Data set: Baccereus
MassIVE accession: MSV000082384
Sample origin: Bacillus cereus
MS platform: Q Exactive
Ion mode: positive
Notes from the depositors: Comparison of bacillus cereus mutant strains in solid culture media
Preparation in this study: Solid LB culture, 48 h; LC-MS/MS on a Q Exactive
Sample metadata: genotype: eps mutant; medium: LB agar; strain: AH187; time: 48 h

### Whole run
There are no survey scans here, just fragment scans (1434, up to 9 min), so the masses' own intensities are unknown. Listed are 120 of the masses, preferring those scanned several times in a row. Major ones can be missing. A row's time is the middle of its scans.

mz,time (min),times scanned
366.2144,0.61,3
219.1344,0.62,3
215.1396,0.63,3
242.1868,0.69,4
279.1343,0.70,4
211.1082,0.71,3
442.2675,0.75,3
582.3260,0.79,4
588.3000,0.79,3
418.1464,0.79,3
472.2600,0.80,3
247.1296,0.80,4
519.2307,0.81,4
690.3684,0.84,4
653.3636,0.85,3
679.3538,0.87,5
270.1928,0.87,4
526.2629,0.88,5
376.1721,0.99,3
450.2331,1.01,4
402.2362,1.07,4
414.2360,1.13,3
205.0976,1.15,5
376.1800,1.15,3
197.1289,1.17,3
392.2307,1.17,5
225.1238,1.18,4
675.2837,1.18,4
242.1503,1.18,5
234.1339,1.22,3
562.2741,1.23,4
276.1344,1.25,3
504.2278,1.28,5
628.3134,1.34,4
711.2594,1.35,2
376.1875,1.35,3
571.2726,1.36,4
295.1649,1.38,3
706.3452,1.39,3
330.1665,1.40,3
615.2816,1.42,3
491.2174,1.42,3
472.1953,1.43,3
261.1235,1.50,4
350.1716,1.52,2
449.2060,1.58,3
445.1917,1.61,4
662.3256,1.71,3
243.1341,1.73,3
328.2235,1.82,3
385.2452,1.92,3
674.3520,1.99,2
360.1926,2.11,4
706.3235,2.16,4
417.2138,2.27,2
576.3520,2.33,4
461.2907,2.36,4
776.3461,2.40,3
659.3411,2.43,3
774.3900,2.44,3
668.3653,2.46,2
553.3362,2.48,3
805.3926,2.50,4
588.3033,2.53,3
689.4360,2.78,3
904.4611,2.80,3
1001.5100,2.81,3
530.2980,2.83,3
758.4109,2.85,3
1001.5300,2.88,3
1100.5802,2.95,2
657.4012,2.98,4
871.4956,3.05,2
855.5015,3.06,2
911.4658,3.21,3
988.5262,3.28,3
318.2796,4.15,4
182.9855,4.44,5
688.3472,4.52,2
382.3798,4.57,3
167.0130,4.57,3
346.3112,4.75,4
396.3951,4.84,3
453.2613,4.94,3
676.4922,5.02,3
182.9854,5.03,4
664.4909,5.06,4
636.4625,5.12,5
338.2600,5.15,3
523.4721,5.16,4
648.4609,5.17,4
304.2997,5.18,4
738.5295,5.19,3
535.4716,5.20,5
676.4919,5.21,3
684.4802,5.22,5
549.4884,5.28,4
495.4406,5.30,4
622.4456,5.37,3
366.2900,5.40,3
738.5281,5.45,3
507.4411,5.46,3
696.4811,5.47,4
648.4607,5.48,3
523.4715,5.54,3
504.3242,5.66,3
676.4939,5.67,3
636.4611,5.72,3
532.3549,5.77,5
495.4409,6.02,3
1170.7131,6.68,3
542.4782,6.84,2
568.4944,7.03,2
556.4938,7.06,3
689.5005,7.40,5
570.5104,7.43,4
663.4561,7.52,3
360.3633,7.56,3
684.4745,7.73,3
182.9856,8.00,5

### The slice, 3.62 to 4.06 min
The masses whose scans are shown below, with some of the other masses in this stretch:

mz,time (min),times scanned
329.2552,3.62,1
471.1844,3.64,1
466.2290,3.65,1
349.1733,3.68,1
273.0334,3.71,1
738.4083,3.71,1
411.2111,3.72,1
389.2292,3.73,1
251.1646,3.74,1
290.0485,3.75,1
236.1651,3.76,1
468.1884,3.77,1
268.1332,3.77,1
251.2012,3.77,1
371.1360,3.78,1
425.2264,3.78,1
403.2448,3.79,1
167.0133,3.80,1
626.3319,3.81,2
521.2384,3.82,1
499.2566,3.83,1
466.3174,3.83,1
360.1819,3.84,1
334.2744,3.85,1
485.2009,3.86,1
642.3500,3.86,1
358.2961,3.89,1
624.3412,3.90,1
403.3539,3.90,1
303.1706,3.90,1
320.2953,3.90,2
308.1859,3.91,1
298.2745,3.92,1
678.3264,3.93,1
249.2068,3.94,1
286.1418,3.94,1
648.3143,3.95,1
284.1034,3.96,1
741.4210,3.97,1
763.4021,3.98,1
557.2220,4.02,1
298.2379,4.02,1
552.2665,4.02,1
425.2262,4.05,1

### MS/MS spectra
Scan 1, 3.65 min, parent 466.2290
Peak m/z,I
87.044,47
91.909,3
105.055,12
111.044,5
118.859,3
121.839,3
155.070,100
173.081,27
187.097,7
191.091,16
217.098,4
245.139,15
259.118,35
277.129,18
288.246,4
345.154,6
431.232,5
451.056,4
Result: [M+NH4]+ of C20H32O11, probably CC(O)CC(=O)OC(C)CC(=O)OC(C)CC(=O)OC(C)CC(=O)OC(C)CC(=O)O. (p = 0.72).
Chance of each structure for C20H32O11 [M+NH4]+: CC(O)CC(=O)OC(C)CC(=O)OC(C)CC(=O)OC(C)CC(=O)OC(C)CC(=O)O (72%); not listed (28%)
Peak formulas, by exact mass: 345.154: C16H25O8+; 277.129: C12H21O7+; 259.118: C12H19O6+; 245.139: C12H21O5+; 191.091: C8H15O5+; 187.097: C9H15O4+; 173.081: C8H13O4+; 155.070: C8H11O3+; 111.044: C6H7O2+; 105.055: C4H9O3+; 87.044: C4H7O2+

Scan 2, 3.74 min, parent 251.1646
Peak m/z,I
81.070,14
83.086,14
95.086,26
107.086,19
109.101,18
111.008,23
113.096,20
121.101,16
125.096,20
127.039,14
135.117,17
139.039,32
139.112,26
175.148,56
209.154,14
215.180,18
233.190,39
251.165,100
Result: Composition C15H23O3+; not identified further. (p = 0.99).
Chance of each structure for C15H22O3 [M+H]+: 6-dec-9-enyl-4-hydroxypyran-2-one, C=CCCCCCCCCc1cc(O)cc(=O)o1 (19%); not listed (81%)
Peak formulas, by exact mass: 251.165: C15H23O3+ precursor; 209.154: C13H21O2+; 175.148: C13H19+; 139.112: C9H15O+; 139.039: C7H7O3+; 135.117: C10H15+; 127.039: C6H7O3+; 125.096: C8H13O+; 121.101: C9H13+; 113.096: C7H13O+; 111.008: C5H3O3+; 109.101: C8H13+; 107.086: C8H11+; 95.086: C7H11+; 83.086: C6H11+; 81.070: C6H9+

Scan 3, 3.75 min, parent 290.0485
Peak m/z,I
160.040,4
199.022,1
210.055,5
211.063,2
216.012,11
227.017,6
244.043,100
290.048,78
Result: C14H12NO4S+; most likely C14H11NO4S as [M+H]+. No structure assigned. (p = 0.87).
Peak formulas, by exact mass: 290.048: C14H12NO4S+ precursor; 244.043: C13H10NO2S+; 227.017: C13H7O2S+; 216.012: C11H6NO2S+; 210.055: C13H8NO2+; 160.040: C9H6NO2+

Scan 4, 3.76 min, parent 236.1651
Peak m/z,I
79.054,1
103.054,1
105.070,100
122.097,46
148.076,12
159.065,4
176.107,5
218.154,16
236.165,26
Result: C14H22NO2+; most likely C14H21NO2 as [M+H]+. No structure assigned. (p = 0.99).
Chance of each structure for C14H21NO2 [M+H]+: CCCC(O)CC(=O)NCCc1ccccc1 (in silico) (14%); CC(C)C(O)CC(=O)NCCc1ccccc1 (in silico) (4%); CC(C)CC(O)C(=O)NCCc1ccccc1 (in silico) (3%); not listed (79%)
Peak formulas, by exact mass: 236.165: C14H22NO2+ precursor; 218.154: C14H20NO+; 176.107: C11H14NO+; 148.076: C9H10NO+; 122.097: C8H12N+; 105.070: C8H9+

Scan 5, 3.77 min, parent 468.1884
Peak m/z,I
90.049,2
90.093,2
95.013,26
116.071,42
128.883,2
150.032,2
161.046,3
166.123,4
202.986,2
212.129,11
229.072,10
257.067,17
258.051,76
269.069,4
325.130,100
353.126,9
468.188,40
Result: Low-mass fragments fit 116.071 C5H10NO2+, 95.013 C5H3O2+. Formula: undetermined. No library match.

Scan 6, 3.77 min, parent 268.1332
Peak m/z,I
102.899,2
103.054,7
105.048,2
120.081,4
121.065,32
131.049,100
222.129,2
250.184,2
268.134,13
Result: Composition C17H18NO2+; not identified further. (p = 1.00). Class: Cinnamic acids and derivatives.
Peak formulas, by exact mass: 268.134: C17H18NO2+ precursor; 131.049: C9H7O+; 121.065: C8H9O+; 103.054: C8H7+

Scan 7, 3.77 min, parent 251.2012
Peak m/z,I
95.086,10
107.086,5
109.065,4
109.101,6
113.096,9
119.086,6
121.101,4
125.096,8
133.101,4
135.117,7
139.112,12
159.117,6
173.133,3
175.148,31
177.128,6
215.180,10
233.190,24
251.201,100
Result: C16H27O2+; most likely C16H26O2 as [M+H]+. No structure assigned. (p = 0.76).
Peak formulas, by exact mass: 251.201: C16H27O2+ precursor; 233.190: C16H25O+; 215.180: C16H23+; 177.128: C12H17O+; 175.148: C13H19+; 173.133: C13H17+; 139.112: C9H15O+; 135.117: C10H15+; 133.101: C10H13+; 125.096: C8H13O+; 121.101: C9H13+; 119.086: C9H11+; 113.096: C7H13O+; 109.101: C8H13+; 109.065: C7H9O+; 107.086: C8H11+; 95.086: C7H11+

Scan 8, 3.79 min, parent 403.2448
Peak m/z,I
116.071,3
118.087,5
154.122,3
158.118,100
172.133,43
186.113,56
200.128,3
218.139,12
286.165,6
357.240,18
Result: C19H35N2O7+; most likely C19H34N2O7 as [M+H]+. No structure assigned. (p = 0.75).
Peak formulas, by exact mass: 357.240: C18H33N2O5+; 286.165: C14H24NO5+; 218.139: C10H20NO4+; 186.113: C9H16NO3+; 172.133: C9H18NO2+; 158.118: C8H16NO2+; 118.087: C5H12NO2+

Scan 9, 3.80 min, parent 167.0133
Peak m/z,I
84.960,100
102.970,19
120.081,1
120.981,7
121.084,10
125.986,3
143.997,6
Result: Likely inorganic or metal-containing ion. (p = 0.80)

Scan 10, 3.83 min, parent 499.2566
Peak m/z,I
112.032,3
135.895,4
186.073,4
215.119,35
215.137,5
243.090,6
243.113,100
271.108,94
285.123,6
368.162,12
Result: C26H35N4O6+; most likely C26H34N4O6 as [M+H]+. No structure assigned. (p = 0.98).
Peak formulas, by exact mass: 368.162: C20H22N3O4+; 285.123: C16H17N2O3+; 271.108: C15H15N2O3+; 243.113: C14H15N2O2+; 215.119: C13H15N2O+

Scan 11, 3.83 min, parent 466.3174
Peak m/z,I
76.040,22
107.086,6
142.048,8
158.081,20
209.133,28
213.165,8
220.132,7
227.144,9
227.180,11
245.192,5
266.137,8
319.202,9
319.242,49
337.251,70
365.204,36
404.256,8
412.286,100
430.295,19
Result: glycocholic acid, C26H43NO6, [M+H]+, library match (level 2). SMILES CC(CCC(=O)NCC(=O)O)C1CCC2C3C(O)CC4CC(O)CCC4(C)C3CC(O)C12C.
Peak formulas, by exact mass: 430.295: C26H40NO4+; 412.286: C26H38NO3+; 337.251: C24H33O+; 319.242: C24H31+; 227.180: C17H23+; 227.144: C16H19O+; 213.165: C16H21+; 209.133: C16H17+; 158.081: C7H12NO3+ (*C(C)CCC(=O)NCC(=O)O); 76.040: C2H6NO2+

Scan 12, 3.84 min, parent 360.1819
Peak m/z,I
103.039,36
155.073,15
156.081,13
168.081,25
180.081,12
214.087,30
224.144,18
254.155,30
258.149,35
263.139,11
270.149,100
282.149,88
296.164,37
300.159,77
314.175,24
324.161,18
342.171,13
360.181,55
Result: C20H26NO5+; most likely C20H25NO5 as [M+H]+. No structure assigned. (p = 0.98).
Peak formulas, by exact mass: 360.181: C20H26NO5+ precursor; 342.171: C20H24NO4+; 324.161: C20H22NO3+; 314.175: C19H24NO3+; 300.159: C18H22NO3+; 296.164: C19H22NO2+; 282.149: C18H20NO2+; 270.149: C17H20NO2+; 258.149: C16H20NO2+; 254.155: C17H20NO+; 224.144: C16H18N+; 214.087: C13H12NO2+; 180.081: C13H10N+; 168.081: C12H10N+; 156.081: C11H10N+; 155.073: C11H9N+•; 103.039: C4H7O3+

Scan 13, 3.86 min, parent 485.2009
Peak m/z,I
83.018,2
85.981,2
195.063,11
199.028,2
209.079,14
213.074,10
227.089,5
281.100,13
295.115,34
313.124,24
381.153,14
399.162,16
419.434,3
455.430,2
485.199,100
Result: C21H34NaO11+; most likely C21H34O11 as [M+Na]+. No structure assigned. (p = 0.99).
Chance of each structure for C21H34O11 [M+Na]+: COC(=O)CC(C)OC(=O)CC(C)OC(=O)CC(C)OC(=O)CC(C)OC(=O)CC(C)O (in silico) (20%); not listed (80%)
Peak formulas, by exact mass: 485.199: C21H34NaO11+ precursor; 399.162: C17H28NaO9+; 295.115: C13H20NaO6+; 281.100: C12H18NaO6+; 227.089: C9H16NaO5+; 213.074: C8H14NaO5+; 209.079: C9H14NaO4+; 195.063: C8H12NaO4+

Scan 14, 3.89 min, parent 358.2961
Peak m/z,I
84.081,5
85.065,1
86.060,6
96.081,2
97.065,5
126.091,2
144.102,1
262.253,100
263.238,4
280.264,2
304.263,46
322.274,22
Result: Composition C20H40NO4+; not identified further. (p = 0.99).
Peak formulas, by exact mass: 322.274: C20H36NO2+; 304.263: C20H34NO+; 262.253: C18H32N+; 97.065: C6H9O+; 86.060: C4H8NO+; 84.081: C5H10N+

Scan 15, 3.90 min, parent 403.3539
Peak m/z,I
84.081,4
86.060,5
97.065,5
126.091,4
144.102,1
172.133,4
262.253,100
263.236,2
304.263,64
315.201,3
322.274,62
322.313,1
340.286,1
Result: Low-mass fragments fit 86.060 C4H8NO+. Formula candidates: C22H47N2O4+ 0.41. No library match.

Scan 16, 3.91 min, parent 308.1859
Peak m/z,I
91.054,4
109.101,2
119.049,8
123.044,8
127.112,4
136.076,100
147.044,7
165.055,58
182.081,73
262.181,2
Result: Tyr-C8:0, C17H25NO4, [M+H]+, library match (level 2). SMILES CCCCCCCC(=O)NC(Cc1ccc(O)cc1)C(=O)O.
Peak formulas, by exact mass: 262.181: C16H24NO2+; 182.081: C9H12NO3+ (*NC(Cc1ccc(O)cc1)C(=O)O); 165.055: C9H9O3+ (*C(Cc1ccc(O)cc1)C(=O)O); 147.044: C9H7O2+; 136.076: C8H10NO+ tyrosine immonium; 127.112: C8H15O+ (*C(=O)CCCCCCC); 123.044: C7H7O2+; 119.049: C8H7O+; 109.101: C8H13+; 91.054: C7H7+ benzyl/tropylium

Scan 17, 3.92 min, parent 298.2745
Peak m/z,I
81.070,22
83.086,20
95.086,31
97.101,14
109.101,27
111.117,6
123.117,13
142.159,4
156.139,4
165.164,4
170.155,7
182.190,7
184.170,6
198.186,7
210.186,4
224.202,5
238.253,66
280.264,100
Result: Level 3: related to the [M+H]+ ion of N-(10-hydroxy-10-methylundecyl)acetamide, CC(=O)NCCCCCCCCCC(C)(C)O, with +C4H6 (+54.0470 Da). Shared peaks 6, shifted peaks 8. Ion C18H36NO2+, neutral C18H35NO2. Treat the relationship as a lead only.
Peak formulas, by exact mass: 280.264: C18H34NO+; 238.253: C16H32N+; 224.202: C14H26NO+; 210.186: C13H24NO+; 184.170: C11H22NO+; 182.190: C12H24N+; 170.155: C10H20NO+; 165.164: C12H21+; 156.139: C9H18NO+; 142.159: C9H20N+; 123.117: C9H15+; 111.117: C8H15+; 109.101: C8H13+; 97.101: C7H13+; 95.086: C7H11+; 83.086: C6H11+

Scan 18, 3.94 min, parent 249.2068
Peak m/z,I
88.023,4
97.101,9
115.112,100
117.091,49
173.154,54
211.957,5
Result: C13H29O4+; most likely C13H28O4 as [M+H]+. No structure assigned. (p = 0.99). Class: Organooxygen compounds.
Peak formulas, by exact mass: 173.154: C10H21O2+; 117.091: C6H13O2+; 115.112: C7H15O+; 97.101: C7H13+

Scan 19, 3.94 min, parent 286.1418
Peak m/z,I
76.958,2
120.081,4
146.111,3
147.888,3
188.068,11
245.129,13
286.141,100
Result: Best ion formula, uncertain: C15H21NNaO3+.

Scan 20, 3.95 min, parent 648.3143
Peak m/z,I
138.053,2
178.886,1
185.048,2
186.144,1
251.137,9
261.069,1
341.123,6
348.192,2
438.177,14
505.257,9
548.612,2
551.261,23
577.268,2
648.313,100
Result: C31H43N7NaO7+; most likely C31H43N7O7 as [M+Na]+. No structure assigned. (p = 0.95).
Peak formulas, by exact mass: 648.313: C31H43N7NaO7+ precursor; 251.137: C11H20N2NaO3+

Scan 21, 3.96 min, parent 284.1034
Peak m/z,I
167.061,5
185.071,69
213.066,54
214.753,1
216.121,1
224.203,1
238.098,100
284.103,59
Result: C15H14N3O3+; most likely C15H13N3O3 as [M+H]+. No structure assigned. (p = 1.00).
Chance of each structure for C15H13N3O3 [M+H]+: 2-(9H-pyrido[3,4-b]indole-3-carbonylamino)propanoic acid, CC(NC(=O)c1cc2c(cn1)[nH]c1ccccc12)C(=O)O (29%); CC(NC(=O)c1nccc2c1[nH]c1ccccc12)C(=O)O (in silico) (15%); not listed (56%)
Peak formulas, by exact mass: 284.103: C15H14N3O3+ precursor; 238.098: C14H12N3O+; 213.066: C12H9N2O2+; 185.071: C11H9N2O+; 167.061: C11H7N2+

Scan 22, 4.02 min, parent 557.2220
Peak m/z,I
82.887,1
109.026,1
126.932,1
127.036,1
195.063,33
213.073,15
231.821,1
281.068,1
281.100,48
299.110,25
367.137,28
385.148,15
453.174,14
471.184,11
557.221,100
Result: [M+Na]+ of C24H38O13, probably CC(O)CC(=O)OC(C)CC(=O)OC(C)CC(=O)OC(C)CC(=O)OC(C)CC(=O)OC(C)CC(=O)O. (p = 0.79).
Chance of each structure for C24H38O13 [M+Na]+: CC(O)CC(=O)OC(C)CC(=O)OC(C)CC(=O)OC(C)CC(=O)OC(C)CC(=O)OC(C)CC(=O)O (79%); not listed (21%)
Peak formulas, by exact mass: 557.221: C24H38NaO13+ precursor; 471.184: C20H32NaO11+; 385.148: C16H26NaO9+; 367.137: C16H24NaO8+; 299.110: C12H20NaO7+; 281.100: C12H18NaO6+; 213.073: C8H14NaO5+; 195.063: C8H12NaO4+

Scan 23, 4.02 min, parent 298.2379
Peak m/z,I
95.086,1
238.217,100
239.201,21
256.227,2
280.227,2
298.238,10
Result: C17H32NO3+; most likely C17H31NO3 as [M+H]+. No structure assigned. (p = 0.74).
Peak formulas, by exact mass: 298.238: C17H32NO3+ precursor; 239.201: C15H27O2+; 238.217: C15H28NO+

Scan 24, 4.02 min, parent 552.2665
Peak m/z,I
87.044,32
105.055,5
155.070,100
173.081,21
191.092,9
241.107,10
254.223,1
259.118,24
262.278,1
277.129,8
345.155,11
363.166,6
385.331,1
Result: Appears at about the same time as scan 22, and the two masses fit one molecule, C24H38O13, as [M+Na]+ there and [M+NH4]+ here. [M+NH4]+ of C24H38O13, probably CC(O)CC(=O)OC(C)CC(=O)OC(C)CC(=O)OC(C)CC(=O)OC(C)CC(=O)OC(C)CC(=O)O. (p = 0.76).
Chance of each structure for C24H38O13 [M+NH4]+: CC(O)CC(=O)OC(C)CC(=O)OC(C)CC(=O)OC(C)CC(=O)OC(C)CC(=O)OC(C)CC(=O)O (76%); not listed (24%)
Peak formulas, by exact mass: 363.166: C16H27O9+; 345.155: C16H25O8+; 277.129: C12H21O7+; 259.118: C12H19O6+; 241.107: C12H17O5+; 191.092: C8H15O5+; 173.081: C8H13O4+; 155.070: C8H11O3+; 105.055: C4H9O3+; 87.044: C4H7O2+

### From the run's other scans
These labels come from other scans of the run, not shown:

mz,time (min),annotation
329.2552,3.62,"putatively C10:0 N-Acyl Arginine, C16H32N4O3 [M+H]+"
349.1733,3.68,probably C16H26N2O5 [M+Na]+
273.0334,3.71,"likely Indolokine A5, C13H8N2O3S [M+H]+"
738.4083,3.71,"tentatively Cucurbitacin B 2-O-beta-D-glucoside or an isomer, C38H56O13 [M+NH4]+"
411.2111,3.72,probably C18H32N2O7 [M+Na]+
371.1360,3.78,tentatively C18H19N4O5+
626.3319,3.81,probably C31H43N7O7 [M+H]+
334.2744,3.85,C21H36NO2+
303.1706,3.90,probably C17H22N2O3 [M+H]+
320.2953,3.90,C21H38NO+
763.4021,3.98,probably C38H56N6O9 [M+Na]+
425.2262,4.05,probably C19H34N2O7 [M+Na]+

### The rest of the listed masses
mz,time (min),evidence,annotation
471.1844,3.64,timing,probably [M+Na]+ of the molecule that gives 466.2290 (C20H32O11)
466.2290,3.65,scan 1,"likely CC(O)CC(=O)OC(C)CC(=O)OC(C)CC(=O)OC(C)CC(=O)OC(C)CC(=O)O, C20H32O11 [M+NH4]+"
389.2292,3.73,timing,probably [M+H]+ of the molecule that gives 411.2111 (C18H32N2O7)
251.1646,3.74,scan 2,C15H23O3+
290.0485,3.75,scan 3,probably C14H11NO4S [M+H]+
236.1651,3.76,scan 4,probably C14H21NO2 [M+H]+
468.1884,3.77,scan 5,no label
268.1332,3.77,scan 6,C17H18NO2+
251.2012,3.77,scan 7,probably C16H26O2 [M+H]+
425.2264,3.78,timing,probably [M+Na]+ of the molecule that gives 403.2448 (C19H34N2O7)
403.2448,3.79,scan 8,probably C19H34N2O7 [M+H]+
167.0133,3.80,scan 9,probably an inorganic or metal-containing ion
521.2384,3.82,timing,probably [M+Na]+ of the molecule that gives 499.2566 (C26H34N4O6)
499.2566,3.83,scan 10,probably C26H34N4O6 [M+H]+
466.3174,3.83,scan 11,"putatively glycocholic acid, C26H43NO6 [M+H]+"
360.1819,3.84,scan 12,probably C20H25NO5 [M+H]+
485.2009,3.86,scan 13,probably C21H34O11 [M+Na]+
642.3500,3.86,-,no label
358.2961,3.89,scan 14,C20H40NO4+
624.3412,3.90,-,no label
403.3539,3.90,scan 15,no label
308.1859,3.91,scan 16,"putatively Tyr-C8:0, C17H25NO4 [M+H]+"
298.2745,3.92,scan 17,probably C18H35NO2 [M+H]+
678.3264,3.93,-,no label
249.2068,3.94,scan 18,probably C13H28O4 [M+H]+
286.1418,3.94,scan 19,tentatively C15H21NNaO3+
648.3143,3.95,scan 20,probably C31H43N7O7 [M+Na]+
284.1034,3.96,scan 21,probably C15H13N3O3 [M+H]+
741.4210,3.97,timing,probably [M+H]+ of the molecule that gives 763.4021 (C38H56N6O9)
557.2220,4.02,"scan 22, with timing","probably [M+Na]+ of the molecule that gives 552.2665 (C24H38O13), usually a lab contaminant"
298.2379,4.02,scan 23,probably C17H31NO3 [M+H]+
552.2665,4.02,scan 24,"likely CC(O)CC(=O)OC(C)CC(=O)OC(C)CC(=O)OC(C)CC(=O)OC(C)CC(=O)OC(C)CC(=O)O, C24H38O13 [M+NH4]+, usually a lab contaminant"

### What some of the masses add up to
- At 3.65 min, 2 masses probably come from one molecule, likely CC(O)CC(=O)OC(C)CC(=O)OC(C)CC(=O)OC(C)CC(=O)OC(C)CC(=O)O (C20H32O11): 466.2290 [M+NH4]+ and 471.1844 [M+Na]+.
- At 3.72 min, 2 masses probably come from one molecule, C18H32N2O7: 411.2111 [M+Na]+ and 389.2292 [M+H]+.
- At 3.79 min, 2 masses probably come from one molecule, C19H34N2O7: 403.2448 [M+H]+ and 425.2264 [M+Na]+.
- At 3.83 min, 2 masses probably come from one molecule, C26H34N4O6: 499.2566 [M+H]+ and 521.2384 [M+Na]+.
- At 3.98 min, 2 masses probably come from one molecule, C38H56N6O9: 763.4021 [M+Na]+ and 741.4210 [M+H]+.
- At 4.02 min, 2 masses probably come from one molecule, likely CC(O)CC(=O)OC(C)CC(=O)OC(C)CC(=O)OC(C)CC(=O)OC(C)CC(=O)OC(C)CC(=O)O (C24H38O13), usually a lab contaminant: 552.2665 [M+NH4]+ and 557.2220 [M+Na]+.